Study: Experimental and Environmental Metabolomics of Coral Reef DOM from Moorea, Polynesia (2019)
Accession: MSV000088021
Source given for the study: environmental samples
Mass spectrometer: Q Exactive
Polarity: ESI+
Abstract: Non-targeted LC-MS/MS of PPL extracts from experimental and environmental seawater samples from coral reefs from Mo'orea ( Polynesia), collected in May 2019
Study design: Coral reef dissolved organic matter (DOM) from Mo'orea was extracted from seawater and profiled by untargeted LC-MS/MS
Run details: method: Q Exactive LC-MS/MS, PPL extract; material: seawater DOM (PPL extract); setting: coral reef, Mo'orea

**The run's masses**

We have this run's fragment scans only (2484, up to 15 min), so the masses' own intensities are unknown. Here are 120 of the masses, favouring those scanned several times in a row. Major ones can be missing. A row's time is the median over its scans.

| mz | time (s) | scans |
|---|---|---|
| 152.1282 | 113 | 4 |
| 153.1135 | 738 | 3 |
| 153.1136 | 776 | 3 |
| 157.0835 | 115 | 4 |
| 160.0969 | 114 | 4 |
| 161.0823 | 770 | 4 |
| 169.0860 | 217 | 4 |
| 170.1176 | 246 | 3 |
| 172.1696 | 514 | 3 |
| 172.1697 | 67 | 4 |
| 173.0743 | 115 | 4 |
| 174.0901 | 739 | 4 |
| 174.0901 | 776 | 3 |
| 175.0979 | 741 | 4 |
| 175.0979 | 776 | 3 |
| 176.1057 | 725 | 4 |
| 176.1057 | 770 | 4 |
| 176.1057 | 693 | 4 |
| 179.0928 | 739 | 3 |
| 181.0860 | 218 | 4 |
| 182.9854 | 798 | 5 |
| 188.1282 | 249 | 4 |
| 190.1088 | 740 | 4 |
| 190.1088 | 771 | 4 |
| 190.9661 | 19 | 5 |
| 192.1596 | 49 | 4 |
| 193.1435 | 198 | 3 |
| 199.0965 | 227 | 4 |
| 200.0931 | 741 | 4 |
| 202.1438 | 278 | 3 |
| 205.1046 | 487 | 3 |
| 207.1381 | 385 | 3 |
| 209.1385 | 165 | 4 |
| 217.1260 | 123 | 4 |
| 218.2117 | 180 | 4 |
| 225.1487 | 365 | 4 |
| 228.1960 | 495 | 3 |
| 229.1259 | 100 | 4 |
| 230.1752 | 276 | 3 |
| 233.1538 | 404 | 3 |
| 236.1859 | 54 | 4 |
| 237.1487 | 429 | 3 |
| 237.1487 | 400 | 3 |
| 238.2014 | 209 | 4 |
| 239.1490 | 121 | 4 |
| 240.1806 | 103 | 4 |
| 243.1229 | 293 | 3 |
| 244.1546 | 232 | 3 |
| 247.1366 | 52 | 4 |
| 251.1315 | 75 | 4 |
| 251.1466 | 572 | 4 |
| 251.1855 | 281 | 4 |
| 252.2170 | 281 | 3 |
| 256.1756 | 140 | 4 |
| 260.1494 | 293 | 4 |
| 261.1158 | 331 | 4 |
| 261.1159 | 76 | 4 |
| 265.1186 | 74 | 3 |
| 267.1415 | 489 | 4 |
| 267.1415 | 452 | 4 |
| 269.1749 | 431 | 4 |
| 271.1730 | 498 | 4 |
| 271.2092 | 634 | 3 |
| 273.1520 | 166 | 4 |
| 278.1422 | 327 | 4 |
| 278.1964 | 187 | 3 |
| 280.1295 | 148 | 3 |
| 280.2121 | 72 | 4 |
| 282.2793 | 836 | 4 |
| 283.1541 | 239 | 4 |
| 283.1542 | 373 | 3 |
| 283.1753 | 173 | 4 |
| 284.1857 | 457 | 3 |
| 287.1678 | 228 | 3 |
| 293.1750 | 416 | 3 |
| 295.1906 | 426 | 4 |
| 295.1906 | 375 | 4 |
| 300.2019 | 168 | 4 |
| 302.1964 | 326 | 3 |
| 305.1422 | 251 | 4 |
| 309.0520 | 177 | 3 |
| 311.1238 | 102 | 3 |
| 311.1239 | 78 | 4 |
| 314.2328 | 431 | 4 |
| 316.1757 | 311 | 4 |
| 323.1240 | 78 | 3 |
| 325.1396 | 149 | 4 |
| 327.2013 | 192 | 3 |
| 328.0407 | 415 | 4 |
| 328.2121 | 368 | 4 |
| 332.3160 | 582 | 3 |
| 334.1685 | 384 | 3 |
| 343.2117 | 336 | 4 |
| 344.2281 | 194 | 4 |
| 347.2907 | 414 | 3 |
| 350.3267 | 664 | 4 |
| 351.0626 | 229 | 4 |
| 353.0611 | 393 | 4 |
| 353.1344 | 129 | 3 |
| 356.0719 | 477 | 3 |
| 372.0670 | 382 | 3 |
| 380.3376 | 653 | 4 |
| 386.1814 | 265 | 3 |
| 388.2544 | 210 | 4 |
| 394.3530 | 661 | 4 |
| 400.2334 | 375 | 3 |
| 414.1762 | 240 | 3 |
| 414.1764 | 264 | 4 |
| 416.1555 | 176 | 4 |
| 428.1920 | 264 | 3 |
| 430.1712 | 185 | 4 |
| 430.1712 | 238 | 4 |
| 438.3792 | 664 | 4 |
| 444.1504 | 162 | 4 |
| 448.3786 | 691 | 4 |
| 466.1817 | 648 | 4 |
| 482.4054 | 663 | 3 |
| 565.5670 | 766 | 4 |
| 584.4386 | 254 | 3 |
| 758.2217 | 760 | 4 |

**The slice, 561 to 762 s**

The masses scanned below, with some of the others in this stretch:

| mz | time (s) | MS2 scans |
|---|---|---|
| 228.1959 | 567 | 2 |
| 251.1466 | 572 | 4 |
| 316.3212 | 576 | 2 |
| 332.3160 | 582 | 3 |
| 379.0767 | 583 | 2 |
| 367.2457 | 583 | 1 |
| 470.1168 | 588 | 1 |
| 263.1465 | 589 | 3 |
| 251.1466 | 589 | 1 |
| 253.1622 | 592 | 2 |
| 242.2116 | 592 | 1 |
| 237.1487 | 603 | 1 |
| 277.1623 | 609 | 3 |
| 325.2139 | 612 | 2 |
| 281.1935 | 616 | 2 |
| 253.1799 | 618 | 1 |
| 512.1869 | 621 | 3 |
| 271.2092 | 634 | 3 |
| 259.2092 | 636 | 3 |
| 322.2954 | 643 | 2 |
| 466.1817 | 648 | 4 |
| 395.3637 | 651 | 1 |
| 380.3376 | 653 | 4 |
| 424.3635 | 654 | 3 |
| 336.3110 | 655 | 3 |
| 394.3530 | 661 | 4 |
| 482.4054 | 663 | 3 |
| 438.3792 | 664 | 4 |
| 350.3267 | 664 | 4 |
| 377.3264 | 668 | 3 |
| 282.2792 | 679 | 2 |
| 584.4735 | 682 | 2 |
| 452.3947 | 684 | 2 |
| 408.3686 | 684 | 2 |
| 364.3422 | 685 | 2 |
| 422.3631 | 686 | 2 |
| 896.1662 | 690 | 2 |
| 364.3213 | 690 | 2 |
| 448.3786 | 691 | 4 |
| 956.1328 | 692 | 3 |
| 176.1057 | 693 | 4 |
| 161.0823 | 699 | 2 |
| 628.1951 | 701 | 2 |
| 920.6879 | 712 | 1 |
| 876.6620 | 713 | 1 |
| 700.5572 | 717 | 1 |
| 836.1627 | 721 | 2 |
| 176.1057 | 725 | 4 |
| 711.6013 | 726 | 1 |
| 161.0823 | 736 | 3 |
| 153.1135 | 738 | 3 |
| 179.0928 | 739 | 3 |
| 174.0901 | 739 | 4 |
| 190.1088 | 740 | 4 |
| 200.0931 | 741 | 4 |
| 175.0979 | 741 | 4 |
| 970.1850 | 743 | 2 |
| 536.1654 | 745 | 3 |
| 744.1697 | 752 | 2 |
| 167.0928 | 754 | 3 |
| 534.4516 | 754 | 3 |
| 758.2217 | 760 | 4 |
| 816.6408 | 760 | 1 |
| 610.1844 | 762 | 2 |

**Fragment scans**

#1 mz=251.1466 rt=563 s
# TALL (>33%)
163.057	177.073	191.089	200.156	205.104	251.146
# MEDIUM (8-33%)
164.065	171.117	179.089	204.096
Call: Best ion formula, uncertain: C15H23OS+.
Peak assignments: 163.057 C10H11S+ | 164.065 C10H12S+• | 171.117 C13H15+ | 177.073 C11H13S+ | 179.089 C11H15S+ | 191.089 C12H15S+ | 200.156 C15H20+• | 204.096 C13H16S+• | 205.104 C13H17S+ | 251.146 precursor

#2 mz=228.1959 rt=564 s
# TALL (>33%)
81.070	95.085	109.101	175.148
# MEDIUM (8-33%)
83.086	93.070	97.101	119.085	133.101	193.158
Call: Ion formula C13H26NO2+; adduct and structure open. Likely class: Fatty Acyls.
Peak assignments: 81.070 C6H9+ | 83.086 C6H11+ | 93.070 C7H9+ | 95.085 C7H11+ | 97.101 C7H13+ | 109.101 C8H13+ | 119.085 C9H11+ | 133.101 C10H13+ | 175.148 C13H19+ | 193.158 C13H21O+

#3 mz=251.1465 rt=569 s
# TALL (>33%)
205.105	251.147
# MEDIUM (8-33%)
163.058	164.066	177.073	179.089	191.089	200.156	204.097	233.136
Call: Best ion formula, uncertain: C15H23OS+.
Peak assignments: 163.058 C10H11S+ | 164.066 C10H12S+• | 177.073 C11H13S+ | 179.089 C11H15S+ | 191.089 C12H15S+ | 200.156 C15H20+• | 204.097 C13H16S+• | 205.105 C13H17S+ | 233.136 C15H21S+ | 251.147 precursor

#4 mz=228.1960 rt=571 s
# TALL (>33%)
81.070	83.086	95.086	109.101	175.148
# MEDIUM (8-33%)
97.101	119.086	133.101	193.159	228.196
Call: Ion formula C13H26NO2+; adduct and structure open. Likely class: Fatty Acyls.
Peak assignments: 81.070 C6H9+ | 83.086 C6H11+ | 95.086 C7H11+ | 97.101 C7H13+ | 109.101 C8H13+ | 119.086 C9H11+ | 133.101 C10H13+ | 175.148 C13H19+ | 193.159 C13H21O+ | 228.196 precursor

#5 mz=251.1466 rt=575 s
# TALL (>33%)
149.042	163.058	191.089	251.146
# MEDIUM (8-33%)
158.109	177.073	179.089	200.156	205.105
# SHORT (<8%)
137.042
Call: Ion formula C15H23OS+; adduct and structure open.
Peak assignments: 137.042 C8H9S+ | 149.042 C9H9S+ | 158.109 C12H14+• | 163.058 C10H11S+ | 177.073 C11H13S+ | 179.089 C11H15S+ | 191.089 C12H15S+ | 200.156 C15H20+• | 205.105 C13H17S+ | 251.146 precursor

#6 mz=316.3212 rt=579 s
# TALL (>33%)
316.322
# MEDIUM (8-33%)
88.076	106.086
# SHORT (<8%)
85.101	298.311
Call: Ion formula C19H42NO2+; adduct and structure open.
Peak assignments: 85.101 C6H13+ | 298.311 C19H40NO+ | 316.322 precursor

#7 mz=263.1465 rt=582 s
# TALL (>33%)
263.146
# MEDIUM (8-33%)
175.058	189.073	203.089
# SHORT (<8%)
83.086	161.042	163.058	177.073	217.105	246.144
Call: Ion formula C16H23OS+; adduct and structure open.
Peak assignments: 83.086 C6H11+ | 161.042 C10H9S+ | 163.058 C10H11S+ | 175.058 C11H11S+ | 177.073 C11H13S+ | 189.073 C12H13S+ | 203.089 C13H15S+ | 217.105 C14H17S+ | 246.144 C16H22S+• | 263.146 precursor

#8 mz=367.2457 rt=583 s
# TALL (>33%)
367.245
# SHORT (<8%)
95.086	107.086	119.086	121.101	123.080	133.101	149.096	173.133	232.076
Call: Ion formula C19H36NaO5+; adduct and structure open. Another ion of the same compound would help confirm this.
Peak assignments: 95.086 C7H11+ | 107.086 C8H11+ | 119.086 C9H11+ | 121.101 C9H13+ | 133.101 C10H13+ | 149.096 C10H13O+ | 173.133 C13H17+ | 367.245 precursor

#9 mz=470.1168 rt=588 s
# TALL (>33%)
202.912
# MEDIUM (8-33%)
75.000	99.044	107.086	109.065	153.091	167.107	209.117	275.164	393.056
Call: Fragments with one fitting formula: 167.107 C10H15O2+, 153.091 C9H13O2+, 109.065 C7H9O+, 107.086 C8H11+, 99.044 C5H7O2+.

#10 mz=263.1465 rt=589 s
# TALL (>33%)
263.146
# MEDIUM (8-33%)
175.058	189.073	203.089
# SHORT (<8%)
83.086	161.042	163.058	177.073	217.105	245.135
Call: Ion formula C16H23OS+; adduct and structure open.
Peak assignments: 83.086 C6H11+ | 161.042 C10H9S+ | 163.058 C10H11S+ | 175.058 C11H11S+ | 177.073 C11H13S+ | 189.073 C12H13S+ | 203.089 C13H15S+ | 217.105 C14H17S+ | 263.146 precursor

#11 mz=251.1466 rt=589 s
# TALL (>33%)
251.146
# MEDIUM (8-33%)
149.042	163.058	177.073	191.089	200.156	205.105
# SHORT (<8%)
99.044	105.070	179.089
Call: Best ion formula, uncertain: C15H23OS+.
Peak assignments: 105.070 C8H9+ | 149.042 C9H9S+ | 163.058 C10H11S+ | 177.073 C11H13S+ | 179.089 C11H15S+ | 191.089 C12H15S+ | 200.156 C15H20+• | 205.105 C13H17S+ | 251.146 precursor

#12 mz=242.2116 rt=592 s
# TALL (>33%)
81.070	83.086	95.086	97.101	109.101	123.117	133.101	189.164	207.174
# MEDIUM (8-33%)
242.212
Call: Ion formula C14H28NO2+; adduct and structure open.
Peak assignments: 81.070 C6H9+ | 83.086 C6H11+ | 95.086 C7H11+ | 97.101 C7H13+ | 109.101 C8H13+ | 123.117 C9H15+ | 133.101 C10H13+ | 189.164 C14H21+ | 207.174 C14H23O+ | 242.212 precursor

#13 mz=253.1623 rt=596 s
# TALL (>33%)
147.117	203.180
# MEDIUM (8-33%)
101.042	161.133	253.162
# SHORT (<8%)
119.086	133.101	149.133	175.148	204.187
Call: Best ion formula, uncertain: C15H25OS+.
Peak assignments: 101.042 C5H9S+ | 119.086 C9H11+ | 133.101 C10H13+ | 147.117 C11H15+ | 161.133 C12H17+ | 203.180 C15H23+ | 253.162 precursor

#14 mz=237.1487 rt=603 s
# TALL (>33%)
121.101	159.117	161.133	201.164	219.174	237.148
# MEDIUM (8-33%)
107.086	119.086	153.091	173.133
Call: Ion formula C14H21O3+; adduct and structure open.
Peak assignments: 107.086 C8H11+ | 119.086 C9H11+ | 121.101 C9H13+ | 153.091 C9H13O2+ | 159.117 C12H15+ | 161.133 C12H17+ | 173.133 C13H17+ | 237.148 precursor

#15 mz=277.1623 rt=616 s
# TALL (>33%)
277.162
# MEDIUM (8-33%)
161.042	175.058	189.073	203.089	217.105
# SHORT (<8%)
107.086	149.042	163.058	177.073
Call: Ion formula C17H25OS+; adduct and structure open.
Peak assignments: 107.086 C8H11+ | 149.042 C9H9S+ | 161.042 C10H9S+ | 163.058 C10H11S+ | 175.058 C11H11S+ | 177.073 C11H13S+ | 189.073 C12H13S+ | 203.089 C13H15S+ | 217.105 C14H17S+ | 277.162 precursor

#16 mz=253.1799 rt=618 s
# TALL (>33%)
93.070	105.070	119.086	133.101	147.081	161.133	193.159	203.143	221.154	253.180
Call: Ion formula C15H25O3+; adduct and structure open.
Peak assignments: 93.070 C7H9+ | 105.070 C8H9+ | 119.086 C9H11+ | 133.101 C10H13+ | 161.133 C12H17+ | 193.159 C13H21O+ | 203.143 C14H19O+ | 221.154 C14H21O2+ | 253.180 precursor

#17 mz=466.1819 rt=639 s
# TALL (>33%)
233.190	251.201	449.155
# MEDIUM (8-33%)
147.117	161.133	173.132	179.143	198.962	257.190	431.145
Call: The ion is best explained as C21H28N3O9+.
Peak assignments: 147.117 C11H15+ | 161.133 C12H17+ | 173.132 C13H17+ | 179.143 C12H19O+ | 233.190 C16H25O+ | 257.190 C18H25O+ | 431.145 C21H23N2O8+ | 449.155 C21H25N2O9+

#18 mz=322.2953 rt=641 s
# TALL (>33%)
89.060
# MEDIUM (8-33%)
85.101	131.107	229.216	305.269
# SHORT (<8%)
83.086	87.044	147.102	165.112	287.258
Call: C17H40NO4+; most likely C17H36O4 as [M+NH4]+. No structure assigned. Likely class: Organooxygen compounds.
Peak assignments: 83.086 C6H11+ | 85.101 C6H13+ | 87.044 C4H7O2+ | 131.107 C7H15O2+ | 147.102 C7H15O3+ | 229.216 C14H29O2+ | 287.258 C17H35O3+ | 305.269 C17H37O4+
Ranked candidates for C17H36O4 [M+NH4]+: CCCCCCCCCCOCCOCCOCC(C)O (in silico): 0.16 | other: 0.84

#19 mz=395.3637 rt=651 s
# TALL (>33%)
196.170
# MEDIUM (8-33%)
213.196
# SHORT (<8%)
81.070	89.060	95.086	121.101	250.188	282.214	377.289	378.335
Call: Best ion formula, uncertain: C24H47N2O2+.
Peak assignments: 95.086 C7H11+ | 196.170 C12H22NO+ | 213.196 C12H25N2O+

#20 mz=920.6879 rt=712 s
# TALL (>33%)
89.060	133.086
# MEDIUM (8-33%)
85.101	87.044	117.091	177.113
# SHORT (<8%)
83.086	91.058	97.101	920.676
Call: [M+NH4]+ of C46H94O16; a weak lead is CCCCCCCCCCCCCCCCOCCOCCOCCOCCOCCOCCOCCOCCOCCOCCOCCOCCOCCOCCOCCO or something close to it. Likely class: Organooxygen compounds.
Peak assignments: 85.101 C6H13+ | 87.044 C4H7O2+ | 89.060 C4H9O2+ | 97.101 C7H13+ | 117.091 C6H13O2+ | 133.086 C6H13O3+ | 177.113 C8H17O4+
Ranked candidates for C46H94O16 [M+NH4]+: CCCCCCCCCCCCCCCCOCCOCCOCCOCCOCCOCCOCCOCCOCCOCCOCCOCCOCCOCCOCCO: 0.37 | other: 0.63

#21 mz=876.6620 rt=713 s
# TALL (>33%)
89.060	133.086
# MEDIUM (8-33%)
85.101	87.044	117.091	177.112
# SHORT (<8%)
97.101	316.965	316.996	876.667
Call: [M+NH4]+ of C44H90O15; a weak lead is CCCCCCCCCCCCCCCCOCCOCCOCCOCCOCCOCCOCCOCCOCCOCCOCCOCCOCCOCCO or something close to it. Likely class: Organooxygen compounds.
Peak assignments: 85.101 C6H13+ | 87.044 C4H7O2+ | 89.060 C4H9O2+ | 97.101 C7H13+ | 117.091 C6H13O2+ | 133.086 C6H13O3+ | 177.112 C8H17O4+ | 876.667 precursor
Ranked candidates for C44H90O15 [M+NH4]+: CCCCCCCCCCCCCCCCOCCOCCOCCOCCOCCOCCOCCOCCOCCOCCOCCOCCOCCOCCO: 0.43 | other: 0.57

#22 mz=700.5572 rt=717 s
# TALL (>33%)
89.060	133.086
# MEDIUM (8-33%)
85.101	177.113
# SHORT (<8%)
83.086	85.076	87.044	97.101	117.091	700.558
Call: C36H78NO11+; most likely C36H74O11 as [M+NH4]+. No structure assigned. Likely class: Organooxygen compounds.
Peak assignments: 83.086 C6H11+ | 85.101 C6H13+ | 87.044 C4H7O2+ | 89.060 C4H9O2+ | 97.101 C7H13+ | 117.091 C6H13O2+ | 133.086 C6H13O3+ | 177.113 C8H17O4+ | 700.558 precursor
Ranked candidates for C36H74O11 [M+NH4]+: CCCCCCCCCCCCCCCCOCCOCCOCCOCCOCCOCCOCCOCCOCCOCCO: 0.50 | other: 0.50

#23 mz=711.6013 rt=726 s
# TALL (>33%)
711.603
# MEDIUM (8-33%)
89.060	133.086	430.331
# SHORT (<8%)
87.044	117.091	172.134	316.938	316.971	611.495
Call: Fragments with one fitting formula: 133.086 C6H13O3+, 117.091 C6H13O2+, 89.060 C4H9O2+, 87.044 C4H7O2+.

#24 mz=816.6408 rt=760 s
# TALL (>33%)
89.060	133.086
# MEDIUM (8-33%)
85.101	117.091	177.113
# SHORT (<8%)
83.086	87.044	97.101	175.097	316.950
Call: C42H90NO13+; most likely C42H86O13 as [M+NH4]+. No structure assigned. Likely class: Organooxygen compounds.
Peak assignments: 83.086 C6H11+ | 85.101 C6H13+ | 87.044 C4H7O2+ | 89.060 C4H9O2+ | 97.101 C7H13+ | 117.091 C6H13O2+ | 133.086 C6H13O3+ | 177.113 C8H17O4+

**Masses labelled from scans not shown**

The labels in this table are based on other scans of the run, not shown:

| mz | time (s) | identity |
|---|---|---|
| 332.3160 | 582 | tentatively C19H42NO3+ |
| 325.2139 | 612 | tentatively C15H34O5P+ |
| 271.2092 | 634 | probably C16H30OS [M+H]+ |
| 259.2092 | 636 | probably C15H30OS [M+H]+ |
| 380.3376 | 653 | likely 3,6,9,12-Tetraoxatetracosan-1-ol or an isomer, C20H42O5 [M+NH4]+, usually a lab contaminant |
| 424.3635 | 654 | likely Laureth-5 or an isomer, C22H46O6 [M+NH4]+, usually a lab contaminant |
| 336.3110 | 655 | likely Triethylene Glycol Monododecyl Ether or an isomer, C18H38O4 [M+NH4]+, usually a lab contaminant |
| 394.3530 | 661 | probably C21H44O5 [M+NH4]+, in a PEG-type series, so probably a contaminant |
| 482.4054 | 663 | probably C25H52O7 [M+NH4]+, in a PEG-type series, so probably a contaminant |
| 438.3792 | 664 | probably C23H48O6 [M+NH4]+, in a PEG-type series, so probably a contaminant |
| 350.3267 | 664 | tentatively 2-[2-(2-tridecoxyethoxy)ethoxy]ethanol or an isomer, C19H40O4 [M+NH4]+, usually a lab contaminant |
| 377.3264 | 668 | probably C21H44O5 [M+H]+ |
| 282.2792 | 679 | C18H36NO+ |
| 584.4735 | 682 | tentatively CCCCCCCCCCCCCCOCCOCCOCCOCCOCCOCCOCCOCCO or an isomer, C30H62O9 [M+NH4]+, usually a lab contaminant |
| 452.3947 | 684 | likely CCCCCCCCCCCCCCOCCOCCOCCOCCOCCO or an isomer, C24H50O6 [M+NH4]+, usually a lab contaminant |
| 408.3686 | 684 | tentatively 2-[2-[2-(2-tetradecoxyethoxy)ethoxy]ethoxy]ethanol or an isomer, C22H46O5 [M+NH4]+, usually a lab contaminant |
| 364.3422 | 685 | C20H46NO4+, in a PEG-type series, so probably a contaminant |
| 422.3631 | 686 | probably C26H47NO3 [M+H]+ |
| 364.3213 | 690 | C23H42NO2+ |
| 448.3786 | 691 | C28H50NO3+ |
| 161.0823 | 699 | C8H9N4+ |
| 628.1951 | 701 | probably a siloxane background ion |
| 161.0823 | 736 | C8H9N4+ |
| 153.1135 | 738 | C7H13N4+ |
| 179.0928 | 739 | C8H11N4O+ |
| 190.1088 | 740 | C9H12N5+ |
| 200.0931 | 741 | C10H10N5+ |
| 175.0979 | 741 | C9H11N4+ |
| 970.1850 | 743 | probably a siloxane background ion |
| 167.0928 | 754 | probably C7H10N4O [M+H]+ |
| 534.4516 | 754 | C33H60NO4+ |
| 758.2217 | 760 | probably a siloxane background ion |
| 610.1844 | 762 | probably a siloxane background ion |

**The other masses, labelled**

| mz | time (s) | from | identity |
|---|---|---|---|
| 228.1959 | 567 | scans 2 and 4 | C13H26NO2+ |
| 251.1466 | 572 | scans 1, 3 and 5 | tentatively C15H23OS+ |
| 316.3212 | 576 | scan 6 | C19H42NO2+ |
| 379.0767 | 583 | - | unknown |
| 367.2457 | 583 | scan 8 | probably C19H36NaO5+ |
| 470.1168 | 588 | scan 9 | unknown |
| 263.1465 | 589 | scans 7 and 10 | C16H23OS+ |
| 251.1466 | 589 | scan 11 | tentatively C15H23OS+ |
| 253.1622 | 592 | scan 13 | tentatively C15H25OS+ |
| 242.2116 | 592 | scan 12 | C14H28NO2+ |
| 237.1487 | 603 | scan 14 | C14H21O3+ |
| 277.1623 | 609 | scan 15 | C17H25OS+ |
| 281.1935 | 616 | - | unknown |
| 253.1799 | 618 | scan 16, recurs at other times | C15H25O3+ (perhaps background, or a peak's tail) |
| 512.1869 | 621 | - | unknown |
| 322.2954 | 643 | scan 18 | probably C17H36O4 [M+NH4]+, in a PEG-type series, so probably a contaminant |
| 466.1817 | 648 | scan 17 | C21H28N3O9+ |
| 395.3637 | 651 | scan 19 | tentatively C24H47N2O2+ |
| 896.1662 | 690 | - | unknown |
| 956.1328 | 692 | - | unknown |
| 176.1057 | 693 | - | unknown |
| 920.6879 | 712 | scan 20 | tentatively CCCCCCCCCCCCCCCCOCCOCCOCCOCCOCCOCCOCCOCCOCCOCCOCCOCCOCCOCCOCCO or an isomer, C46H94O16 [M+NH4]+, usually a lab contaminant |
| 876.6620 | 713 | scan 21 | tentatively CCCCCCCCCCCCCCCCOCCOCCOCCOCCOCCOCCOCCOCCOCCOCCOCCOCCOCCOCCO or an isomer, C44H90O15 [M+NH4]+, usually a lab contaminant |
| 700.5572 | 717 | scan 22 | probably C36H74O11 [M+NH4]+ |
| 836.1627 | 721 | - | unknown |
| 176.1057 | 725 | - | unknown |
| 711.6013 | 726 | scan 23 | unknown |
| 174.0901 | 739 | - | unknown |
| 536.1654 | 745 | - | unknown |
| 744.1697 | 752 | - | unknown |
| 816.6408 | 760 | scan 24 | probably C42H86O13 [M+NH4]+ |